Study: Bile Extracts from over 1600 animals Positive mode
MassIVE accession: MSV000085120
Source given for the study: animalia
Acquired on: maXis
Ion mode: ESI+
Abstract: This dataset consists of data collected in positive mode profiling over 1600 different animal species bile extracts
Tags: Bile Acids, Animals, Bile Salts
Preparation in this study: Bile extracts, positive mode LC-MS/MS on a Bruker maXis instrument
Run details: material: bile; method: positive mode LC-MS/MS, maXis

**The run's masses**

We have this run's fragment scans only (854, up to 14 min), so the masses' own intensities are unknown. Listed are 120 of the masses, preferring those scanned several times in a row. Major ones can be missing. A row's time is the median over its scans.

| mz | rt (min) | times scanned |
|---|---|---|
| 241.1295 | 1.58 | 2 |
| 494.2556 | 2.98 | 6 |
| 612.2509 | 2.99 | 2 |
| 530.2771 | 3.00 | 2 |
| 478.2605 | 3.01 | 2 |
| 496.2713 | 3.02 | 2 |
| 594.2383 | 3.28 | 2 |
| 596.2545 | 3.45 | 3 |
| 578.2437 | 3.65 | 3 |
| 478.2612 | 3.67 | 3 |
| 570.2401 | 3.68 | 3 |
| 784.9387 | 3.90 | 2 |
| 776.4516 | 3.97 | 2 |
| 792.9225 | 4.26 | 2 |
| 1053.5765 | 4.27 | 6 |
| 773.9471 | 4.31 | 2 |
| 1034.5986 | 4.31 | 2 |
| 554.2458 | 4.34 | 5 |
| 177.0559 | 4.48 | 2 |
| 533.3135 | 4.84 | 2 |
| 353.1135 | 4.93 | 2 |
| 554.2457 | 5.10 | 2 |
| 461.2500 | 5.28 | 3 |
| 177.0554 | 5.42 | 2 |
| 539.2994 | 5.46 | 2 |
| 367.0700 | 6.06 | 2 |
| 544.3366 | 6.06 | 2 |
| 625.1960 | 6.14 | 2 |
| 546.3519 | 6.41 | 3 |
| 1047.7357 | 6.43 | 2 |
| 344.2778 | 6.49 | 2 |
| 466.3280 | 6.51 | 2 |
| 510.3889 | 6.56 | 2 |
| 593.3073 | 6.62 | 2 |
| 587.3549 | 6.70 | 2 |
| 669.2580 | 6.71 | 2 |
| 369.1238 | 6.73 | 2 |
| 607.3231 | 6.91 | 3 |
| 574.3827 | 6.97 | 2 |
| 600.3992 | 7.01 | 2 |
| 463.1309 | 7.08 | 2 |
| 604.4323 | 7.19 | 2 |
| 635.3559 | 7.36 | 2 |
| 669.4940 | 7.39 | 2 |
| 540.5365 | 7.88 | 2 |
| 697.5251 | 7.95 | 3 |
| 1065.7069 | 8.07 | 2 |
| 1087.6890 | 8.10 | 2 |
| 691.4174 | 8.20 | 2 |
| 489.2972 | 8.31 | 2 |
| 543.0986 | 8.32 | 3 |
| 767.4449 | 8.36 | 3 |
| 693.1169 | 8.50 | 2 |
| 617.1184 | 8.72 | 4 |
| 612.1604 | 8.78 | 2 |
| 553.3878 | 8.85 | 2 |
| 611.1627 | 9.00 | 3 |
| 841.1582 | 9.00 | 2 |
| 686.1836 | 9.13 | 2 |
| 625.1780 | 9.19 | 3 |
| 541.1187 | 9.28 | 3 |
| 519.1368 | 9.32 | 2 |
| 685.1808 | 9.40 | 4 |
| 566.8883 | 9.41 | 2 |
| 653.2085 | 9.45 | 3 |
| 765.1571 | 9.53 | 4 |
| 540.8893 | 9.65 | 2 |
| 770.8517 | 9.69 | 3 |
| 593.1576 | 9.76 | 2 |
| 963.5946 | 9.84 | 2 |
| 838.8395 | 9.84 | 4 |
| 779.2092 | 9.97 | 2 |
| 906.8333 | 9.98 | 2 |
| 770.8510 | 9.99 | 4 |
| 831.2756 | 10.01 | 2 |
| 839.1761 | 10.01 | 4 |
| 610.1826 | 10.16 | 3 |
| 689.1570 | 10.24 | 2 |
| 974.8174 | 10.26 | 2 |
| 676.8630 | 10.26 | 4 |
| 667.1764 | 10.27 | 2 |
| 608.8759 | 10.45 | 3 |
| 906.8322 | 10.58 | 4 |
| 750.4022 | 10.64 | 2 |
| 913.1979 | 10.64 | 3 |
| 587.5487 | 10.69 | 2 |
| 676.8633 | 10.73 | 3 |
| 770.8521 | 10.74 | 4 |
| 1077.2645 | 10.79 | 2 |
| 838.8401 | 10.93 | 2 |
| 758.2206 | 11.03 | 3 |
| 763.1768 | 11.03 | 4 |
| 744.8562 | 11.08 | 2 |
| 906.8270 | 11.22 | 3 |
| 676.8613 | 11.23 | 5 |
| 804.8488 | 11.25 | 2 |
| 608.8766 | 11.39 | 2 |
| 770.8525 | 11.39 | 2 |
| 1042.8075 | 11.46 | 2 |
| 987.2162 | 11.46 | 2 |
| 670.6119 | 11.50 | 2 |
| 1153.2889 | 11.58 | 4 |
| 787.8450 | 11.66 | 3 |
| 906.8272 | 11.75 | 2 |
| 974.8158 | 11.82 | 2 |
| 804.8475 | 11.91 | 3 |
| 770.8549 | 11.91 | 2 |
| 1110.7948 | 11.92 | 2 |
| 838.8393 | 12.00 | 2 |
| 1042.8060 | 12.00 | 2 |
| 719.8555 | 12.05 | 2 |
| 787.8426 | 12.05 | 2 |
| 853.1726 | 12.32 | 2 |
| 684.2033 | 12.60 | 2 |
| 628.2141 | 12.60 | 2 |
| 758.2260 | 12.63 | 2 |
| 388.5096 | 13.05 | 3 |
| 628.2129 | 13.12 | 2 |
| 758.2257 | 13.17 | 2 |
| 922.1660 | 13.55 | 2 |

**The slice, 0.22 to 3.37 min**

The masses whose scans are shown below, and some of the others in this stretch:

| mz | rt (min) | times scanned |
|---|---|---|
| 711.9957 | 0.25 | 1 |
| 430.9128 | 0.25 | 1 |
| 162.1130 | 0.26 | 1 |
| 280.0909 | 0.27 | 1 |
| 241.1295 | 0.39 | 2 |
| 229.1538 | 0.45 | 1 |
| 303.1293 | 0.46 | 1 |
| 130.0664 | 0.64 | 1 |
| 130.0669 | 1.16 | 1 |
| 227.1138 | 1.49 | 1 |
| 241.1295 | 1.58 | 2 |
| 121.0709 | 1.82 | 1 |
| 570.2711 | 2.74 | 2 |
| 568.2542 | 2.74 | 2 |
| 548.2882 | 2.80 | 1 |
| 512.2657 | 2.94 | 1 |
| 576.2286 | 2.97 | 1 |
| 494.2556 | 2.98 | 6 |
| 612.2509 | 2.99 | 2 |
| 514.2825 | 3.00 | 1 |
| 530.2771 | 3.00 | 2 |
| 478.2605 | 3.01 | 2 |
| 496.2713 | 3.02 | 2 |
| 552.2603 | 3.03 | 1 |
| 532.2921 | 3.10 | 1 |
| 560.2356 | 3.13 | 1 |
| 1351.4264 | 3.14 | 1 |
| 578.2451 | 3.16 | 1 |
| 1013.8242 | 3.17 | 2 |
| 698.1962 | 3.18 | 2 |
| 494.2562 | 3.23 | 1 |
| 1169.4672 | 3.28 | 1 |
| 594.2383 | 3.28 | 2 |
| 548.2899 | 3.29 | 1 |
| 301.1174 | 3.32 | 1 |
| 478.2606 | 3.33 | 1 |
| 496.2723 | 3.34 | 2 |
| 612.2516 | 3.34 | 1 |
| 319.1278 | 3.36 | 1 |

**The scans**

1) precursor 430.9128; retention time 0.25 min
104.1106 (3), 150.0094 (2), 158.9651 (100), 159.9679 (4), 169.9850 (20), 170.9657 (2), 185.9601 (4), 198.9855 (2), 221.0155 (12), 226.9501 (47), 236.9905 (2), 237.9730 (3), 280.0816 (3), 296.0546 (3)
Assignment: Reads as salt cluster ion.

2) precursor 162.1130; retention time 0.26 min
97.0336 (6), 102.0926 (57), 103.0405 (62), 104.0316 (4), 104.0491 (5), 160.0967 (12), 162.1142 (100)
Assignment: Mass differences fit C3H9N to 103.0405, C2H4O2 to 102.0926. Low-mass fragments fit 102.0926 C5H12NO+.

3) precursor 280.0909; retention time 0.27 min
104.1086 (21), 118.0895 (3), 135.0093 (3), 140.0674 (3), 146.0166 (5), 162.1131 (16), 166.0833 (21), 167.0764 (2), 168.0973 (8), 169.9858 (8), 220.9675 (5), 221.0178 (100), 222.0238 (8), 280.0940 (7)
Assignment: Mass differences fit C3H9N to 221.0178. Likely Glycero-3-phosphocholine, C[N+](C)(C)CCOP(=O)([O-])OCC(O)CO (C8H20NO6P, [M+Na]+). Likely class: Glycerophospholipids.
Chance of each structure for C8H20NO6P [M+Na]+: Glycero-3-phosphocholine, C[N+](C)(C)CCOP(=O)([O-])OCC(O)CO (0.82); beta-glycerylphosphocholine, C[N+](C)(C)CCOP(=O)([O-])OC(CO)CO (0.07); something else (0.11)

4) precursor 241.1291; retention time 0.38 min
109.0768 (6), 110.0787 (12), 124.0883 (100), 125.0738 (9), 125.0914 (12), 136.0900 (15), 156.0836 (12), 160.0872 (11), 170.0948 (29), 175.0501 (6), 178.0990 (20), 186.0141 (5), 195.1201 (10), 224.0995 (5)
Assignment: Ion C10H17N4O3+, likely [M+H]+ of C10H16N4O3; structure open. Likely class: Peptidomimetics. This scan alone may not settle the call.
Chance of each structure for C10H16N4O3 [M+H]+: Balenine, Cn1cnc(CC(NC(=O)CCN)C(=O)O)c1 (0.10); Anserine, Cn1cncc1CC(NC(=O)CCN)C(=O)O (0.09); 2-(3-aminopropanoylamino)-3-(4H-imidazol-4-yl)butanoic acid, CC(C1C=NC=N1)C(NC(=O)CCN)C(=O)O (0.05); something else (0.76)

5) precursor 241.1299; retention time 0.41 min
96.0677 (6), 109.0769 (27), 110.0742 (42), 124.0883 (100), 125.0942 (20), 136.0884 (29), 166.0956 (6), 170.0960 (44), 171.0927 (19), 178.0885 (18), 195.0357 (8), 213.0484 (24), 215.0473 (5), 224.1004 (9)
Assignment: Tentative composition C10H17N4O3+. This scan alone may not settle the call.

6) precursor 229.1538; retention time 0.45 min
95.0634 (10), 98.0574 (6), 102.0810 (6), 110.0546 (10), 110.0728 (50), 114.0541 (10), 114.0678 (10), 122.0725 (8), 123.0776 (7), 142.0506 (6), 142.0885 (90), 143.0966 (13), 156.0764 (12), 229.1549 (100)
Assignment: The ion is C11H21N2O3+.

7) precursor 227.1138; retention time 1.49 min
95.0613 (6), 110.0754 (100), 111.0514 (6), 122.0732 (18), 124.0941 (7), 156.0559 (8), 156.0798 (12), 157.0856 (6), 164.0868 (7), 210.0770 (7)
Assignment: Ion C9H15N4O3+, likely [M+H]+ of C9H14N4O3; structure open. Some main peaks are unassigned, so the spectrum may be mixed.

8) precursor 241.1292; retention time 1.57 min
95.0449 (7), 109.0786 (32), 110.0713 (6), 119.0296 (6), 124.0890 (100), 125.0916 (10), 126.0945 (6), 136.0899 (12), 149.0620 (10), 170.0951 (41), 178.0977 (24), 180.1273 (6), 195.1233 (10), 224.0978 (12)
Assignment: Ion C10H17N4O3+, likely [M+H]+ of C10H16N4O3; structure open. This scan alone may not settle the call.

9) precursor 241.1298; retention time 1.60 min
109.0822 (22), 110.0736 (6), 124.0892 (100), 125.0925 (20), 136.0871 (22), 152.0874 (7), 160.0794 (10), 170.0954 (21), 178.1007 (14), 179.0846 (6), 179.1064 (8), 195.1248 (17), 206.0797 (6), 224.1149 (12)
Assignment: Mass differences fit CH2O2 to 195.1248. Ion C10H17N4O3+, likely [M+H]+ of C10H16N4O3; structure open.

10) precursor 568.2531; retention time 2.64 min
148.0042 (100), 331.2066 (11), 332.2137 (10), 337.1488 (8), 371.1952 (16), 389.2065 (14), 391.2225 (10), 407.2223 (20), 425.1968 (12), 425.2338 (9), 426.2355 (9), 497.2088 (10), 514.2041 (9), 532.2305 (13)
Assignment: Mass differences fit 2 H2O to 532.2305. Tentative composition C26H43NNaO9S+.

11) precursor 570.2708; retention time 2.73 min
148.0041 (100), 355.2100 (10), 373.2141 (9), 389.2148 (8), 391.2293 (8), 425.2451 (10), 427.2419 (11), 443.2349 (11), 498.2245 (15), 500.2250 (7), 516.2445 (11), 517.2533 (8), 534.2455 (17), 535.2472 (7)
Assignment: Ion C26H45NNaO9S+, likely [M+Na]+ of C26H45NO9S; structure open. Likely class: Steroids and steroid derivatives. Another ion of the same compound would help confirm this.

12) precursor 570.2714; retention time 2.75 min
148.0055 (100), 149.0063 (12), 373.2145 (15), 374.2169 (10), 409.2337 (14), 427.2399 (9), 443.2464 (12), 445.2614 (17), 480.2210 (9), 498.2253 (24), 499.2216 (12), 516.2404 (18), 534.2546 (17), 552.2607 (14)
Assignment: Mass differences fit H2O to 552.2607, 2 H2O to 534.2546, 3 H2O to 516.2404. Tentative composition C26H45NNaO9S+.

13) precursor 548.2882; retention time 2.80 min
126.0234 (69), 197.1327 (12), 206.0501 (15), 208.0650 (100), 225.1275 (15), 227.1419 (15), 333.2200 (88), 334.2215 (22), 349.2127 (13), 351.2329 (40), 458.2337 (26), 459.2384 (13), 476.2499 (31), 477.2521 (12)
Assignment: Elutes with scan 11, and the two masses fit one molecule, C26H45NO9S, as [M+Na]+ there and [M+H]+ here. The ion is then C26H46NO9S+.

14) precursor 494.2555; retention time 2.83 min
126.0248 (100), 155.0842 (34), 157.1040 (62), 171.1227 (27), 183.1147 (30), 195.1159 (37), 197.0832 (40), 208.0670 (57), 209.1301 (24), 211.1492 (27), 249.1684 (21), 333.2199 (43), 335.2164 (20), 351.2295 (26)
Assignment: Tentative composition C26H40NO6S+. Likely class: Steroids and steroid derivatives.

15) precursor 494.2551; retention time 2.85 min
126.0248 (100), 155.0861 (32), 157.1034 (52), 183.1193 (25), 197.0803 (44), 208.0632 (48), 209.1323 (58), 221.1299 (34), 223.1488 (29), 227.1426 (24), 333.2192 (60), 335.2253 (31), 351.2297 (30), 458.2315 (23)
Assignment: Tentative composition C26H40NO6S+.

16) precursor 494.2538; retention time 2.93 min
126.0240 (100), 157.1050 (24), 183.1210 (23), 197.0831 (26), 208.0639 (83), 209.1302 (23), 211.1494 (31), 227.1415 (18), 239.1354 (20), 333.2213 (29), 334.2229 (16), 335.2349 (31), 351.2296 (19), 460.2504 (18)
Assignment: Tentative composition C26H40NO6S+. Likely class: Steroids and steroid derivatives.

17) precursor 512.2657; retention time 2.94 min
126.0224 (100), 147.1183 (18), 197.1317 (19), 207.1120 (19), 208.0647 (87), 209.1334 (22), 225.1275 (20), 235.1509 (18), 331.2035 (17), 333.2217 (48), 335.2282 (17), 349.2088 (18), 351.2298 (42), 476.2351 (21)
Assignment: Ion C26H42NO7S+, likely [M+H]+ of C26H41NO7S; structure open. Likely class: Steroids and steroid derivatives.

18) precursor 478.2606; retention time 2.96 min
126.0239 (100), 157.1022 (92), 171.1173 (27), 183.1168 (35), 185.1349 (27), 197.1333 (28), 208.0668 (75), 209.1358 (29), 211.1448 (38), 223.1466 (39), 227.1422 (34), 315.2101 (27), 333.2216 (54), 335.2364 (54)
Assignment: The ion is C26H40NO5S+. Likely class: Steroids and steroid derivatives.

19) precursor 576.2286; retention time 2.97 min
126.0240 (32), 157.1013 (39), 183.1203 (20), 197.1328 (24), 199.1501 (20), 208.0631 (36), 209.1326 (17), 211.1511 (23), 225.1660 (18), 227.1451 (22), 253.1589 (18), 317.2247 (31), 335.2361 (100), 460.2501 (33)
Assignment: Tentative composition C26H42NO9S2+. Likely class: Steroids and steroid derivatives.
Chance of each structure for C26H43NO10S2 [M+H-H2O]+: CC(CCC(=O)NCCS(=O)(=O)O)C1C=CC2C3C(O)CC4CC(OS(=O)(=O)O)CCC4(C)C3CC(O)C12C (in silico) (0.17); something else (0.83)

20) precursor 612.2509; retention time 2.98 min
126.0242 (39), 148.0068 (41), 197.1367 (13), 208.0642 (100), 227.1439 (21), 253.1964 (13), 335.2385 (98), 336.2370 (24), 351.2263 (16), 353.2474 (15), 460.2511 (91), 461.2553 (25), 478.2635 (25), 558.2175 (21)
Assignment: Mass differences fit 3 H2O to 558.2175. Tentative composition C26H46NO11S2+.

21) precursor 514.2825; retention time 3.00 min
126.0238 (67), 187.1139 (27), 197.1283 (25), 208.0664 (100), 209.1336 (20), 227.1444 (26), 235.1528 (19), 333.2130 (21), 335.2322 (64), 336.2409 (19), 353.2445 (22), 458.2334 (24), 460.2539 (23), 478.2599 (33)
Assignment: Mass differences fit 2 H2O to 478.2599, 3 H2O to 460.2539. The ion is C26H44NO7S+. Likely class: Steroids and steroid derivatives.
Chance of each structure for C26H43NO7S [M+H]+: 7-oxo-taurodeoxycholate, CC(CCC(=O)NCCS(=O)(=O)O)C1CCC2C3C(=O)CC4CC(O)CCC4(C)C3CC(O)C12C (0.16); CC(CCC(=O)NCCS(=O)(=O)O)C1C(O)CC2C3C(=O)CC4CC(O)CCC4(C)C3CCC21C (in silico) (0.06); something else (0.78)

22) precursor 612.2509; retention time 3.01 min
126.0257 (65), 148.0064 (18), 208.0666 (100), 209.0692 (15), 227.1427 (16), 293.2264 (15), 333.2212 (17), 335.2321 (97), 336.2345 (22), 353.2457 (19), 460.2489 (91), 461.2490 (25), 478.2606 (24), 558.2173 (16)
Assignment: Mass differences fit 3 H2O to 558.2173. Tentative composition C26H46NO11S2+.

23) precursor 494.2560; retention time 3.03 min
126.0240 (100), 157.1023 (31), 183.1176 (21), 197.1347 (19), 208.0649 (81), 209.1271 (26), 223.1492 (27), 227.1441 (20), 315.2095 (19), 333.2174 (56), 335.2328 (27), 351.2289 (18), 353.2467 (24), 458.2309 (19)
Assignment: The ion is C26H40NO6S+.

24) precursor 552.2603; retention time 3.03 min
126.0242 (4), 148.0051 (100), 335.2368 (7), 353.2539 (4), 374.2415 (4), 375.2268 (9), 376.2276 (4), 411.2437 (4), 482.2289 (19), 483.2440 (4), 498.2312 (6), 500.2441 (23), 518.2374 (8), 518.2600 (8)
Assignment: Tentative composition C26H43NNaO8S+. Likely class: Steroids and steroid derivatives.

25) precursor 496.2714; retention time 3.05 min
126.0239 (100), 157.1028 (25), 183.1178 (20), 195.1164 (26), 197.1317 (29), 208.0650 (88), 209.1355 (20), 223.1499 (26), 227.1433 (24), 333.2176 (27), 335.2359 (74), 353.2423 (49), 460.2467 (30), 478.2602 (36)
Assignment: Mass differences fit H2O to 478.2602. The ion is C26H42NO6S+. Likely class: Steroids and steroid derivatives.

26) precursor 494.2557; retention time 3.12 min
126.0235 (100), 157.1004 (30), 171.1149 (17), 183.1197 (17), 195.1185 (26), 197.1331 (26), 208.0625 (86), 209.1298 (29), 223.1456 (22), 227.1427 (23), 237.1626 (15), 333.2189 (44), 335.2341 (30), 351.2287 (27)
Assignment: The ion is C26H40NO6S+. Likely class: Steroids and steroid derivatives.

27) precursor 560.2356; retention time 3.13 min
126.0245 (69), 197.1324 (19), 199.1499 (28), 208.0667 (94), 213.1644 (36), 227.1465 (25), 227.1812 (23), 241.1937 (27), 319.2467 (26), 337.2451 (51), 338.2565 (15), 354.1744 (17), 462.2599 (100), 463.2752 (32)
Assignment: Tentative composition C26H42NO8S2+. Another ion of the same compound would help confirm this.

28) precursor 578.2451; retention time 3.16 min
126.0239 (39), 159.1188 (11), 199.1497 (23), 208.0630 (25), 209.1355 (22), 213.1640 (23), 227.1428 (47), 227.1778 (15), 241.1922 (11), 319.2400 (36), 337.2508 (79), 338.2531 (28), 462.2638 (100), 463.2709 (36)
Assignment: [M+H-H2O]+ of C26H45NO10S2; a weak lead is 3-Sulfocholyltaurine, CC(CCC(=O)NCCS(=O)(=O)O)C1CCC2C3C(O)CC4CC(OS(=O)(=O)O)CCC4(C)C3CC(O)C12C or something close to it.
Chance of each structure: 3-Sulfocholyltaurine, CC(CCC(=O)NCCS(=O)(=O)O)C1CCC2C3C(O)CC4CC(OS(=O)(=O)O)CCC4(C)C3CC(O)C12C as [M+H-H2O]+ (0.13); CC(CCC(=O)NCCS(=O)(=O)O)C1CCC2C3C(OS(=O)(=O)O)CC4CC(O)CCC4(C)C3CC(O)C12C as [M+H-H2O]+ (0.07); CC(CCC(=O)NCCS(=O)(=O)O)C1CCC2C3C(O)C=C4CC(OS(=O)(=O)O)CCC4(C)C3CCC12C as [M+H]+ (0.06); something else (0.74)

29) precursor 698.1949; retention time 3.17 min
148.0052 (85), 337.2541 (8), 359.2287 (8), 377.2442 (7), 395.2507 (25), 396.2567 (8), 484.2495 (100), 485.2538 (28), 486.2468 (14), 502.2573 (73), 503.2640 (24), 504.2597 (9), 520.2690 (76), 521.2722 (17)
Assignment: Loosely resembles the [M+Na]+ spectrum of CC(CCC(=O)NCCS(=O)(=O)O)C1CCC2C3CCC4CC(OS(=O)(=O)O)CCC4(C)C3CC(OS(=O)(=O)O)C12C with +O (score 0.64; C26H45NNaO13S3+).

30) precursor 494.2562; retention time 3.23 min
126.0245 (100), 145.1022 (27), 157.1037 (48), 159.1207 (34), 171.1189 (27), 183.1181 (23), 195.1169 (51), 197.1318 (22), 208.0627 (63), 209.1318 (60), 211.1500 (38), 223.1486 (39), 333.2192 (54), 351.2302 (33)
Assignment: The ion is C26H40NO6S+. Likely class: Steroids and steroid derivatives.

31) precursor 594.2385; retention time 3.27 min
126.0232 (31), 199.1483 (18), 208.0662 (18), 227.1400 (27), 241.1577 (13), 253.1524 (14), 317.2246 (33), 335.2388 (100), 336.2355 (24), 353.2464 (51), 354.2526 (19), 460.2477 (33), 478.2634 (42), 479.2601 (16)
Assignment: Tentative composition C26H44NO10S2+. Likely class: Steroids and steroid derivatives. This scan alone may not settle the call.

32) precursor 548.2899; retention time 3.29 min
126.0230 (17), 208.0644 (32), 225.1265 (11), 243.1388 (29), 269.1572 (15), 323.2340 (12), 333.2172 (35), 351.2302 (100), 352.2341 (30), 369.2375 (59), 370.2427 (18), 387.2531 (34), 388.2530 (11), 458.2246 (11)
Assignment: Tentative composition C26H46NO9S+. Another ion of the same compound would help confirm this.

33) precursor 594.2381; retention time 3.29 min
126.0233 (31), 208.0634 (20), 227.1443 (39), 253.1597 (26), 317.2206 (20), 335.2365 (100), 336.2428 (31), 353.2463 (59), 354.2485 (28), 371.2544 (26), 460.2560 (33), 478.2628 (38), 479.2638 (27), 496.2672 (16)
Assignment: Ion C26H44NO10S2+, likely [M+H]+ of C26H43NO10S2; structure open.
Chance of each structure for C26H43NO10S2 [M+H]+: CC(CCC(=O)NCCS(=O)(=O)O)C1CCC2C3C(=O)CC4CC(OS(=O)(=O)O)CCC4(C)C3CC(O)C12C (in silico) (0.10); something else (0.90)

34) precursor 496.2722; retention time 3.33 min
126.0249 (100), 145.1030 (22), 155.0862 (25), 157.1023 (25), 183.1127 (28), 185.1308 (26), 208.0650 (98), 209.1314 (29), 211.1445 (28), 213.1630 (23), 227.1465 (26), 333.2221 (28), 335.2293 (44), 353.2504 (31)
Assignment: The ion is C26H42NO6S+.

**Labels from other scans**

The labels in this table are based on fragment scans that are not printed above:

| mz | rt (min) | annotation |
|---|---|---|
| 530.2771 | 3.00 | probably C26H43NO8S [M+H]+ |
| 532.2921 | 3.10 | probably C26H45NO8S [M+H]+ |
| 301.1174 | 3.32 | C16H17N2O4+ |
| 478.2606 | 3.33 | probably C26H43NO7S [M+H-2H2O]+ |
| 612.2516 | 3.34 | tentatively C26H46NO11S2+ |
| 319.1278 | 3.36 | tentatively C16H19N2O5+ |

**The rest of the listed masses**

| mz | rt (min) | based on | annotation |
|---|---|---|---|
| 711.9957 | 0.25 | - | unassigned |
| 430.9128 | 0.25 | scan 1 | probably a salt cluster ion |
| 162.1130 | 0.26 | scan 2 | unassigned |
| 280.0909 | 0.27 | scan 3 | likely Glycero-3-phosphocholine, C8H20NO6P [M+Na]+ |
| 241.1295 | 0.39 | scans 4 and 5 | probably C10H16N4O3 [M+H]+ |
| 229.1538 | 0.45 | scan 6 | probably C11H21N2O3+ |
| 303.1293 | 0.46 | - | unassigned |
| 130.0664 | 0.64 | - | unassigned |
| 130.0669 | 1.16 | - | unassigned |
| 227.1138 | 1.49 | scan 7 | probably C9H14N4O3 [M+H]+ (the spectrum may be mixed) |
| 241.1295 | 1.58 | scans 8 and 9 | probably C10H16N4O3 [M+H]+ |
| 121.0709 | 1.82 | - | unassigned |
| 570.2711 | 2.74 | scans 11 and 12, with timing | probably [M+Na]+ of the molecule that gives 548.2882 (C26H45NO9S) |
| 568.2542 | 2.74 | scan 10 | tentatively C26H43NNaO9S+ |
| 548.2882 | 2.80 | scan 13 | probably C26H45NO9S [M+H]+ |
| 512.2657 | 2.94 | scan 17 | probably C26H41NO7S [M+H]+ |
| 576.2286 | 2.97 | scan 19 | tentatively C26H42NO9S2+ |
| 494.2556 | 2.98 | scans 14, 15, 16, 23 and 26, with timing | probably [M+H-2H2O]+ of the molecule that gives 530.2771 (C26H43NO8S) |
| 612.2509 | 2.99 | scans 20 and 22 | tentatively C26H46NO11S2+ |
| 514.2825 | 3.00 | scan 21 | C26H44NO7S+ |
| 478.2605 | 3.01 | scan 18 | C26H40NO5S+ |
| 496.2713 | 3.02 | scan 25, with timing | probably [M+H-2H2O]+ of the molecule that gives 532.2921 (C26H45NO8S) |
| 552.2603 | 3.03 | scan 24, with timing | probably [M+Na]+ of the molecule that gives 530.2771 (C26H43NO8S) |
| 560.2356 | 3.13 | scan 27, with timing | probably [M+H-2H2O]+ of the molecule that gives 578.2451 (tentatively 3-Sulfocholyltaurine or an isomer) |
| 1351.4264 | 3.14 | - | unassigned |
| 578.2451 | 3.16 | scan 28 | tentatively 3-Sulfocholyltaurine or an isomer, C26H45NO10S2 [M+H-H2O]+ |
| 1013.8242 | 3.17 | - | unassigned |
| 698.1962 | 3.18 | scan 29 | unassigned |
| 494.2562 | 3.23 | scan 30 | C26H40NO6S+ |
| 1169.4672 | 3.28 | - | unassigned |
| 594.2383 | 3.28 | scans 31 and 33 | probably C26H43NO10S2 [M+H]+ |
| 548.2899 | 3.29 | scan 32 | tentatively C26H46NO9S+ |
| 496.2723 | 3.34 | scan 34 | C26H42NO6S+ |

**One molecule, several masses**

- At 2.80 min, 2 masses probably come from one molecule, C26H45NO9S: 548.2882 [M+H]+ and 570.2711 [M+Na]+.
- At 3.00 min, 3 masses probably come from one molecule, C26H43NO8S: 530.2771 [M+H]+, 552.2603 [M+Na]+ and 494.2556 [M+H-2H2O]+.
- At 3.10 min, 2 masses probably come from one molecule, C26H45NO8S: 532.2921 [M+H]+ and 496.2713 [M+H-2H2O]+.
- At 3.16 min, 2 masses probably come from one molecule, tentatively 3-Sulfocholyltaurine or an isomer (C26H45NO10S2): 578.2451 [M+H-H2O]+ and 560.2356 [M+H-2H2O]+.